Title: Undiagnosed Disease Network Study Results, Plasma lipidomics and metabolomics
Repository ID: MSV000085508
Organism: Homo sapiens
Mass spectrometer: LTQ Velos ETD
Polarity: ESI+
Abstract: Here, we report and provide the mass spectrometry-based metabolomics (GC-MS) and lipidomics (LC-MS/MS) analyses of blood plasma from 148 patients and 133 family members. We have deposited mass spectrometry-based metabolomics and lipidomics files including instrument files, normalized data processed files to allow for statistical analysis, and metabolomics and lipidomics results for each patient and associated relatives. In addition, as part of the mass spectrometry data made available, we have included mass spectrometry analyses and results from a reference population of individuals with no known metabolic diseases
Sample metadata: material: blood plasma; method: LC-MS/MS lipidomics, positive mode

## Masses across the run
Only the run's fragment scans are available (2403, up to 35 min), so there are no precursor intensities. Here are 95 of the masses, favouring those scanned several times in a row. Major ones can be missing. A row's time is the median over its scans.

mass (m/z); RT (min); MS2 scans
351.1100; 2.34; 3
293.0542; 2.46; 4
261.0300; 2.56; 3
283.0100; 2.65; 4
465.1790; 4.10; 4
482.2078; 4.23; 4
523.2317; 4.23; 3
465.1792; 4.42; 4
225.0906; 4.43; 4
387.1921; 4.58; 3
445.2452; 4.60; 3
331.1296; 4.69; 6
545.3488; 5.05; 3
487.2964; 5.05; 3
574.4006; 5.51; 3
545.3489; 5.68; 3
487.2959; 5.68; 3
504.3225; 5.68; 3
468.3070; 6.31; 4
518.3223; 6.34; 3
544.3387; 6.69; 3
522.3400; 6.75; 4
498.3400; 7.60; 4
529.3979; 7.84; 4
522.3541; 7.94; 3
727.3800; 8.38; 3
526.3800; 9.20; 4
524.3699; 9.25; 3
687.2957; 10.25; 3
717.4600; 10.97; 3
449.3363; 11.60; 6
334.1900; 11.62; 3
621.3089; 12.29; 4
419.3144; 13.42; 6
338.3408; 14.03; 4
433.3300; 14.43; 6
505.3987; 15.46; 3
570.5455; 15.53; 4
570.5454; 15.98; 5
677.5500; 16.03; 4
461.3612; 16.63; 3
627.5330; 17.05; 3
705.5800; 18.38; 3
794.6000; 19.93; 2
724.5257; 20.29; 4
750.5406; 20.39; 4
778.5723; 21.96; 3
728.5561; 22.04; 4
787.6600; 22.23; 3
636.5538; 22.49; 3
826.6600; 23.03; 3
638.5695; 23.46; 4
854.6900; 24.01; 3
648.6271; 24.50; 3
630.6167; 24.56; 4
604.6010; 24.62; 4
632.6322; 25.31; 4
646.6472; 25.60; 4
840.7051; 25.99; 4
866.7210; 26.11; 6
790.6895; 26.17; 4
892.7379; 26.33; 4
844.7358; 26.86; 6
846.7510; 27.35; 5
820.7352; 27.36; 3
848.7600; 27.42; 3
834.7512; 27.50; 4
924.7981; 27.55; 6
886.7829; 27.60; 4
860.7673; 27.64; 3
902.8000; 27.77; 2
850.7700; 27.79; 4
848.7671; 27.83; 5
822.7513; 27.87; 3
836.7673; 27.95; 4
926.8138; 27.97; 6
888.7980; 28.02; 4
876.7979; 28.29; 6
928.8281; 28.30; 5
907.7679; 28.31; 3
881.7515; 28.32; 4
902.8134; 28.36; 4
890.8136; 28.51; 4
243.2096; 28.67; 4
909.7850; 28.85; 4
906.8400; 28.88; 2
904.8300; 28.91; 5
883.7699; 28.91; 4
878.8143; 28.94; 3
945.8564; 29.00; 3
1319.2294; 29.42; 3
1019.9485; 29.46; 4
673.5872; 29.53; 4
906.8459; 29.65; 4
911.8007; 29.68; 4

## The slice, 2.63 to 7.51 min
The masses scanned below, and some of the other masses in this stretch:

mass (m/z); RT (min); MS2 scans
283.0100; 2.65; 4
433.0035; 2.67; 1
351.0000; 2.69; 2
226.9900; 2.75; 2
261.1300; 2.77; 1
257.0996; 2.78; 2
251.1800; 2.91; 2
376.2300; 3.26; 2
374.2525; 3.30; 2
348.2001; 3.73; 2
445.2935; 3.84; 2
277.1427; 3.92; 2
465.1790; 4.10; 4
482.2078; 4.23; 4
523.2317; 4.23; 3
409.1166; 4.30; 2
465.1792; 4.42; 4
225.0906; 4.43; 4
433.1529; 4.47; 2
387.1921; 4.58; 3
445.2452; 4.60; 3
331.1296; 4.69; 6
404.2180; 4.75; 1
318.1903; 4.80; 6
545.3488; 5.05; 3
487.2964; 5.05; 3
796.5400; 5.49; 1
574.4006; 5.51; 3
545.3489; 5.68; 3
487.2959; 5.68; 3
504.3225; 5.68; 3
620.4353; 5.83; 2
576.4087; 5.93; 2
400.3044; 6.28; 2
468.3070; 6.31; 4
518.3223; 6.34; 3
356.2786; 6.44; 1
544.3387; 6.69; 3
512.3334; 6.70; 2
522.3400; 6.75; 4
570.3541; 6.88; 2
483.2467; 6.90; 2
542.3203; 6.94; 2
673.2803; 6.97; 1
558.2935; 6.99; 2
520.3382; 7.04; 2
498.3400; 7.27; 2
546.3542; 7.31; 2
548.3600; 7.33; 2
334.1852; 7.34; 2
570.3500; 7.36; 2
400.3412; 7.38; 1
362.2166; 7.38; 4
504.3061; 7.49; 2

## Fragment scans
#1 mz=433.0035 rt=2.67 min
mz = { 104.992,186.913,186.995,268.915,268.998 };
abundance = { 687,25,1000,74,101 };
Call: Probably not a sample metabolite as such: salt cluster ion, C10H15O10Na6+.

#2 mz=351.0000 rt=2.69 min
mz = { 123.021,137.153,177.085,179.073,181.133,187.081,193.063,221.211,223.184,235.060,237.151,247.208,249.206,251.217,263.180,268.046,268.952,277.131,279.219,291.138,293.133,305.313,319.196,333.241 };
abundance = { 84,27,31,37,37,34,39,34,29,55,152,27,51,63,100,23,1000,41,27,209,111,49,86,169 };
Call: Probably not a sample metabolite as such: salt cluster ion, C8H12O8Na5+. A better scan would help confirm this.

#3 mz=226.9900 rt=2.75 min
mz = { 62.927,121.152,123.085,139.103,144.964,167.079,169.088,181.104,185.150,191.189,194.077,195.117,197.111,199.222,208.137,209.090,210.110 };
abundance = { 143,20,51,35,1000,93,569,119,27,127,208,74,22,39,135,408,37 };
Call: Reads as inorganic or metal-containing ion. A better scan would help confirm this.

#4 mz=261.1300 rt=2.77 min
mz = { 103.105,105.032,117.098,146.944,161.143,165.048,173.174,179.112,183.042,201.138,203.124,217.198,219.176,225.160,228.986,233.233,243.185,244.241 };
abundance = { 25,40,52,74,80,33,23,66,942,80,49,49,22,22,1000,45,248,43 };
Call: Ion formula C10H22NaO6+; adduct and structure open. This ion alone may not settle the call.

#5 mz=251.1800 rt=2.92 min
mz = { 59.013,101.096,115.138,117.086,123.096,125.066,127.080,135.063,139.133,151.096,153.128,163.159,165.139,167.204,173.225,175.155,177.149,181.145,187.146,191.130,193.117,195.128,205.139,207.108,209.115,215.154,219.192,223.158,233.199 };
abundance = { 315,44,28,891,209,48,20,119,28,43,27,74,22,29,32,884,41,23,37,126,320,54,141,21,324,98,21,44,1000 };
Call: Precursor loses C2H6O to 205.139.

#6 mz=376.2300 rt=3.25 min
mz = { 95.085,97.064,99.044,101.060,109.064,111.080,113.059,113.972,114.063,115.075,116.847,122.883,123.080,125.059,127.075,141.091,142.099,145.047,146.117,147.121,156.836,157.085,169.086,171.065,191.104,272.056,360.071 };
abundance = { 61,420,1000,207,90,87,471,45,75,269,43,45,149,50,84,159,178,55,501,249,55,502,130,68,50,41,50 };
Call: Ion formula C18H34NO7+; adduct and structure open.
Peak assignments:
- 171.065 C8H11O4+
- 169.086 C9H13O3+
- 157.085 C8H13O3+
- 141.091 C8H13O2+
- 127.075 C7H11O2+
- 125.059 C7H9O2+
- 123.080 C8H11O+
- 115.075 C6H11O2+
- 113.059 C6H9O2+
- 111.080 C7H11O+
- 109.064 C7H9O+
- 101.060 C5H9O2+
- 99.044 C5H7O2+
- 97.064 C6H9O+
- 95.085 C7H11+

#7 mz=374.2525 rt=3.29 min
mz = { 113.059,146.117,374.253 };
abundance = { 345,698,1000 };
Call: The ion is best explained as C19H36NO6+.
Peak assignments:
- 374.253 C19H36NO6+ precursor
- 146.117 C7H16NO2+
- 113.059 C6H9O2+

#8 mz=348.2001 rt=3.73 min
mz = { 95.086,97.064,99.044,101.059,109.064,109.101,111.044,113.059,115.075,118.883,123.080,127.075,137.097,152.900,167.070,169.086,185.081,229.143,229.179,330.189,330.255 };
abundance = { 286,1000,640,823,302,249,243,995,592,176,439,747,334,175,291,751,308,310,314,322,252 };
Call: Likely formula C16H26O7 ([M+NH4]+, ion C16H30NO7+).
Peak assignments:
- 229.179 C13H25O3+ (C3H5NO4 lost)
- 229.143 C12H21O4+ (C4H9NO3 lost)
- 185.081 C9H13O4+ (C7H17NO3 lost)
- 169.086 C9H13O3+ (C7H17NO4 lost)
- 167.070 C9H11O3+
- 137.097 C9H13O+
- 127.075 C7H11O2+
- 123.080 C8H11O+
- 115.075 C6H11O2+
- 113.059 C6H9O2+
- 111.044 C6H7O2+
- 109.101 C8H13+
- 109.064 C7H9O+
- 101.059 C5H9O2+
- 99.044 C5H7O2+
- 97.064 C6H9O+
- 95.086 C7H11+

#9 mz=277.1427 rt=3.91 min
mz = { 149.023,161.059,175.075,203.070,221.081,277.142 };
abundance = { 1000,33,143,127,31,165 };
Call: Likely formula C16H20O4 ([M+H]+, ion C16H21O4+).
Peak assignments:
- 277.142 C16H21O4+ precursor
- 203.070 C12H11O3+ (C4H10O lost)
- 175.075 C11H11O2+ (C5H10O2 lost)
- 149.023 C8H5O3+ (C8H16O lost)

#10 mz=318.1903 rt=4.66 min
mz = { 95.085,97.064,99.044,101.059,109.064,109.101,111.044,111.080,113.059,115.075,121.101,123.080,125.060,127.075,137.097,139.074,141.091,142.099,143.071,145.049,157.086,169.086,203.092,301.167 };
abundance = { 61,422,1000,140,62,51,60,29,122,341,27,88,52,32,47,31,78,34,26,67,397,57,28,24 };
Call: Ion formula C15H28NO6+; adduct and structure open.
Peak assignments:
- 169.086 C9H13O3+ (C6H15NO3 lost)
- 157.086 C8H13O3+ (C7H15NO3 lost)
- 145.049 C6H9O4+ (C9H19NO2 lost)
- 141.091 C8H13O2+ (C7H15NO4 lost)
- 137.097 C9H13O+ (C6H15NO5 lost)
- 125.060 C7H9O2+ (C8H19NO4 lost)
- 123.080 C8H11O+ (C7H17NO5 lost)
- 115.075 C6H11O2+
- 113.059 C6H9O2+
- 111.044 C6H7O2+
- 109.101 C8H13+
- 109.064 C7H9O+
- 101.059 C5H9O2+
- 99.044 C5H7O2+
- 97.064 C6H9O+
- 95.085 C7H11+

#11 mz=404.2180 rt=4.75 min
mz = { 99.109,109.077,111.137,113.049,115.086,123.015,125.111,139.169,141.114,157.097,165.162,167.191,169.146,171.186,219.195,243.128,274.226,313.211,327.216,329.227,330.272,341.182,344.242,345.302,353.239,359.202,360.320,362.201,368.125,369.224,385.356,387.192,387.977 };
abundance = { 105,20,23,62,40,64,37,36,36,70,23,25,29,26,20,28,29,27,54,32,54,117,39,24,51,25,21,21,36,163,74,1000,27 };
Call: Tentative composition C22H26N7O+.
Peak assignments:
- 387.192 C22H23N6O+ (NH3 lost)

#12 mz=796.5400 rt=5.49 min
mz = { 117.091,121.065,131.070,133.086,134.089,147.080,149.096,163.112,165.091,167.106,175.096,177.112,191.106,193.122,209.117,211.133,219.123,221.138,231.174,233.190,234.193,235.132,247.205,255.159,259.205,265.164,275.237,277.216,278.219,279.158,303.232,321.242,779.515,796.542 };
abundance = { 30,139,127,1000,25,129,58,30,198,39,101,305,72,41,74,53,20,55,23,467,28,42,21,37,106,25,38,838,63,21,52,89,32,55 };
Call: Likely formula C40H74O14 ([M+NH4]+, ion C40H78NO14+).
Chance of each structure for C40H74O14 [M+NH4]+:
- Triton X-100.13, CC(C)(C)CC(C)(C)c1ccc(OCCOCCOCCOCCOCCOCCOCCOCCOCCOCCOCCOCCOCCO)cc1 (0.46)
- CCCCCCCCc1ccc(OCCOCCOCCOCCOCCOCCOCCOCCOCCOCCOCCOCCOCCO)cc1 (0.13)
- something else (0.41)
Peak assignments:
- 796.542 C40H78NO14+ precursor
- 321.242 C20H33O3+
- 303.232 C20H31O2+
- 277.216 C18H29O2+
- 259.205 C18H27O+
- 235.132 C14H19O3+
- 233.190 C16H25O+
- 221.138 C10H21O5+
- 211.133 C12H19O3+
- 209.117 C12H17O3+
- 193.122 C12H17O2+
- 191.106 C12H15O2+
- 177.112 C8H17O4+
- 175.096 C8H15O4+
- 165.091 C10H13O2+
- 149.096 C10H13O+
- 147.080 C10H11O+
- 133.086 C6H13O3+
- 131.070 C6H11O3+
- 121.065 C8H9O+

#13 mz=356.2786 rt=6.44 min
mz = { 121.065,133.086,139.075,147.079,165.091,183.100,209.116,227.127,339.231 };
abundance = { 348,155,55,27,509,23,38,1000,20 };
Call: Ion formula C20H38NO4+; adduct and structure open. Class: Benzene and substituted derivatives.
Peak assignments:
- 227.127 C12H19O4+ (C8H19N lost)
- 165.091 C10H13O2+
- 139.075 C8H11O2+
- 121.065 C8H9O+

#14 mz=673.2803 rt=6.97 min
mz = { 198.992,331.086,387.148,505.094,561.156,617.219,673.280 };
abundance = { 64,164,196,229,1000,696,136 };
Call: Precursor loses C4H8 to 617.219. Formula candidates: C33H46NaO13+ 0.53. The first would be C33H46O13 as [M+Na]+. Under C33H46NaO13+: fragments: 617.219 C29H38NaO13+, 561.156 C25H30NaO13+, 505.094 C21H22NaO13+, 387.148 C14H27O12+, 331.086 C10H19O12+.

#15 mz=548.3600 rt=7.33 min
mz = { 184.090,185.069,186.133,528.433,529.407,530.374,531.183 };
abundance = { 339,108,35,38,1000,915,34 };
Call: Tentative composition C28H53NO7P+. What was isolated is the M+2 isotope of that ion.

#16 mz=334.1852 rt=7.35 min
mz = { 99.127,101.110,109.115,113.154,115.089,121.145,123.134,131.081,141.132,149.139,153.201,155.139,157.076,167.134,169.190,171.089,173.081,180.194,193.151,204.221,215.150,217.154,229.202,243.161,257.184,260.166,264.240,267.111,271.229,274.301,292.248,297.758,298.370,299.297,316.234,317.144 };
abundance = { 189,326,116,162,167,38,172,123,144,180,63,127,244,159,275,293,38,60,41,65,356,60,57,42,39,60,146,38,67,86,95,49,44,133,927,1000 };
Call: Ion formula C15H28NO7+; adduct and structure open. A better scan would help confirm this.

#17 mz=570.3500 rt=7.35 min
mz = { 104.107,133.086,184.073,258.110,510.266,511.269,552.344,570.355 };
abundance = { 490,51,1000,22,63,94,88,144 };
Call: Lipid LPC 22:5 (C30H52NO7P, [M+H]+); chains and positions are not fixed.
Peak assignments:
- 570.355 C30H53NO7P+ precursor
- 552.344 C30H51NO6P+ (H2O lost)
- 184.073 C5H15NO4P+
- 104.107 C5H14NO+

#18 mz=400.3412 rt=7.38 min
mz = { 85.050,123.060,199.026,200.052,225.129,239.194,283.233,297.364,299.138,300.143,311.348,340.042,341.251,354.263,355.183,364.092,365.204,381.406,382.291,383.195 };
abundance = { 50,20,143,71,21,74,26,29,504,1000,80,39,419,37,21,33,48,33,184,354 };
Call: Tentative composition C23H46NO4+. Some main peaks are unassigned, so the spectrum may be mixed.

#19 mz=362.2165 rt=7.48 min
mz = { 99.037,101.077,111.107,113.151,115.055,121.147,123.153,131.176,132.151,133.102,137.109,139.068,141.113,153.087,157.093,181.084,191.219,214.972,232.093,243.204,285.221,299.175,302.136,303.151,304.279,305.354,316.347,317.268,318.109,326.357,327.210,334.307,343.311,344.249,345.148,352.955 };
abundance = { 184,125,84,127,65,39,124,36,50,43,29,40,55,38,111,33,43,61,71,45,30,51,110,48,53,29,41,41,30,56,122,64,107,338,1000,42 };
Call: Ion formula C17H32NO7+; adduct and structure open. A better scan would help confirm this.

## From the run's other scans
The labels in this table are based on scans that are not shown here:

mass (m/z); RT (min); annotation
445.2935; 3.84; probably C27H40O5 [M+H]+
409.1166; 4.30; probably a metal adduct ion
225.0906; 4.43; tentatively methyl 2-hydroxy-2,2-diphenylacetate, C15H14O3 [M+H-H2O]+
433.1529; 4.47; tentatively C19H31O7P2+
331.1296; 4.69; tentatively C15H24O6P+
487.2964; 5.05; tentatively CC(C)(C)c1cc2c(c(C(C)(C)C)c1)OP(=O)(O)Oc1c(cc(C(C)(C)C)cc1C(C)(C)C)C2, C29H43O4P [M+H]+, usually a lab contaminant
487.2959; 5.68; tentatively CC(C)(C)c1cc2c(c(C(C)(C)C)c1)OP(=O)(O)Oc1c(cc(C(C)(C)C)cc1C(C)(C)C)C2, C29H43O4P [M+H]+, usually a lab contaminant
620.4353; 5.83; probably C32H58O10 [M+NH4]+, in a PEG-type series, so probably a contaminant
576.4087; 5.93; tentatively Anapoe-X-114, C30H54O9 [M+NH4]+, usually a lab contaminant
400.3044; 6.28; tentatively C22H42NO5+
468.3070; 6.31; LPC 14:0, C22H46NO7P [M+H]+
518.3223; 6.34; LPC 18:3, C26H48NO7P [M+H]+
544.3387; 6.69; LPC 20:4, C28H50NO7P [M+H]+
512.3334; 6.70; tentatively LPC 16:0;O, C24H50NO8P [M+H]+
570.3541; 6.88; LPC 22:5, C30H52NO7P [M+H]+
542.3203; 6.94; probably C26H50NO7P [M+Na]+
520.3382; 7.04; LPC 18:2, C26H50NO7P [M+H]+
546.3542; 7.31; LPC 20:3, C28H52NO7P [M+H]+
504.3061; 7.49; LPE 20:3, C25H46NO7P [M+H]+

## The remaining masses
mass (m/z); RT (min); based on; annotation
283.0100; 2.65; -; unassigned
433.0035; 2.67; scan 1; probably a salt cluster ion
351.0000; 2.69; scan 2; probably a salt cluster ion
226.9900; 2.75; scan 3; probably an inorganic or metal-containing ion
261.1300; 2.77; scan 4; probably C10H22NaO6+
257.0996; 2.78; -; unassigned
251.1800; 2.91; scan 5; unassigned
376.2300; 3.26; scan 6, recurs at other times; C18H34NO7+ (perhaps background, or a peak's tail)
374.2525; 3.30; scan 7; C19H36NO6+
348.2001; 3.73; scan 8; probably C16H26O7 [M+NH4]+
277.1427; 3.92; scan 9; probably C16H20O4 [M+H]+
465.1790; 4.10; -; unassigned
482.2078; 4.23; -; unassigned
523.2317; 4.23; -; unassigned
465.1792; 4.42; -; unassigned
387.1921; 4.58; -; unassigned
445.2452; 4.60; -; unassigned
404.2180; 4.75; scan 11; tentatively C22H26N7O+
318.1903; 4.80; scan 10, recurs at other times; C15H28NO6+ (perhaps background, or a peak's tail)
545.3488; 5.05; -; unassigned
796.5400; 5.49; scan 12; probably C40H74O14 [M+NH4]+, in a PEG-type series, so probably a contaminant
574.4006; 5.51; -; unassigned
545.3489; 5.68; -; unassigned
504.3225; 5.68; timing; probably [M+NH4]+ of the molecule that gives 487.2959 (C29H43O4P), usually a lab contaminant
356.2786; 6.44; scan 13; C20H38NO4+
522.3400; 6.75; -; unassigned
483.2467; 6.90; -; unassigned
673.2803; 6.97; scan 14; unassigned
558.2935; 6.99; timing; probably [M+K]+ of the molecule that gives 520.3382 (LPC 18:2)
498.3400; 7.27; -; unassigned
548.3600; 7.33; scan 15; perhaps an isotope peak of C28H53NO7P+
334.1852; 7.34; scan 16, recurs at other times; probably C15H28NO7+ (perhaps background, or a peak's tail)
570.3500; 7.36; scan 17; LPC 22:5, C30H52NO7P [M+H]+
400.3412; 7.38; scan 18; tentatively C23H46NO4+ (the spectrum may be mixed)
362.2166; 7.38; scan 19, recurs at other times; probably C17H32NO7+ (perhaps background, or a peak's tail)

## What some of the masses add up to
- At 5.68 min, 2 masses probably come from one molecule, tentatively CC(C)(C)c1cc2c(c(C(C)(C)C)c1)OP(=O)(O)Oc1c(cc(C(C)(C)C)cc1C(C)(C)C)C2 (C29H43O4P), usually a lab contaminant: 487.2959 [M+H]+ and 504.3225 [M+NH4]+.
- At 7.04 min, 2 masses probably come from one molecule, LPC 18:2 (C26H50NO7P): 520.3382 [M+H]+ and 558.2935 [M+K]+.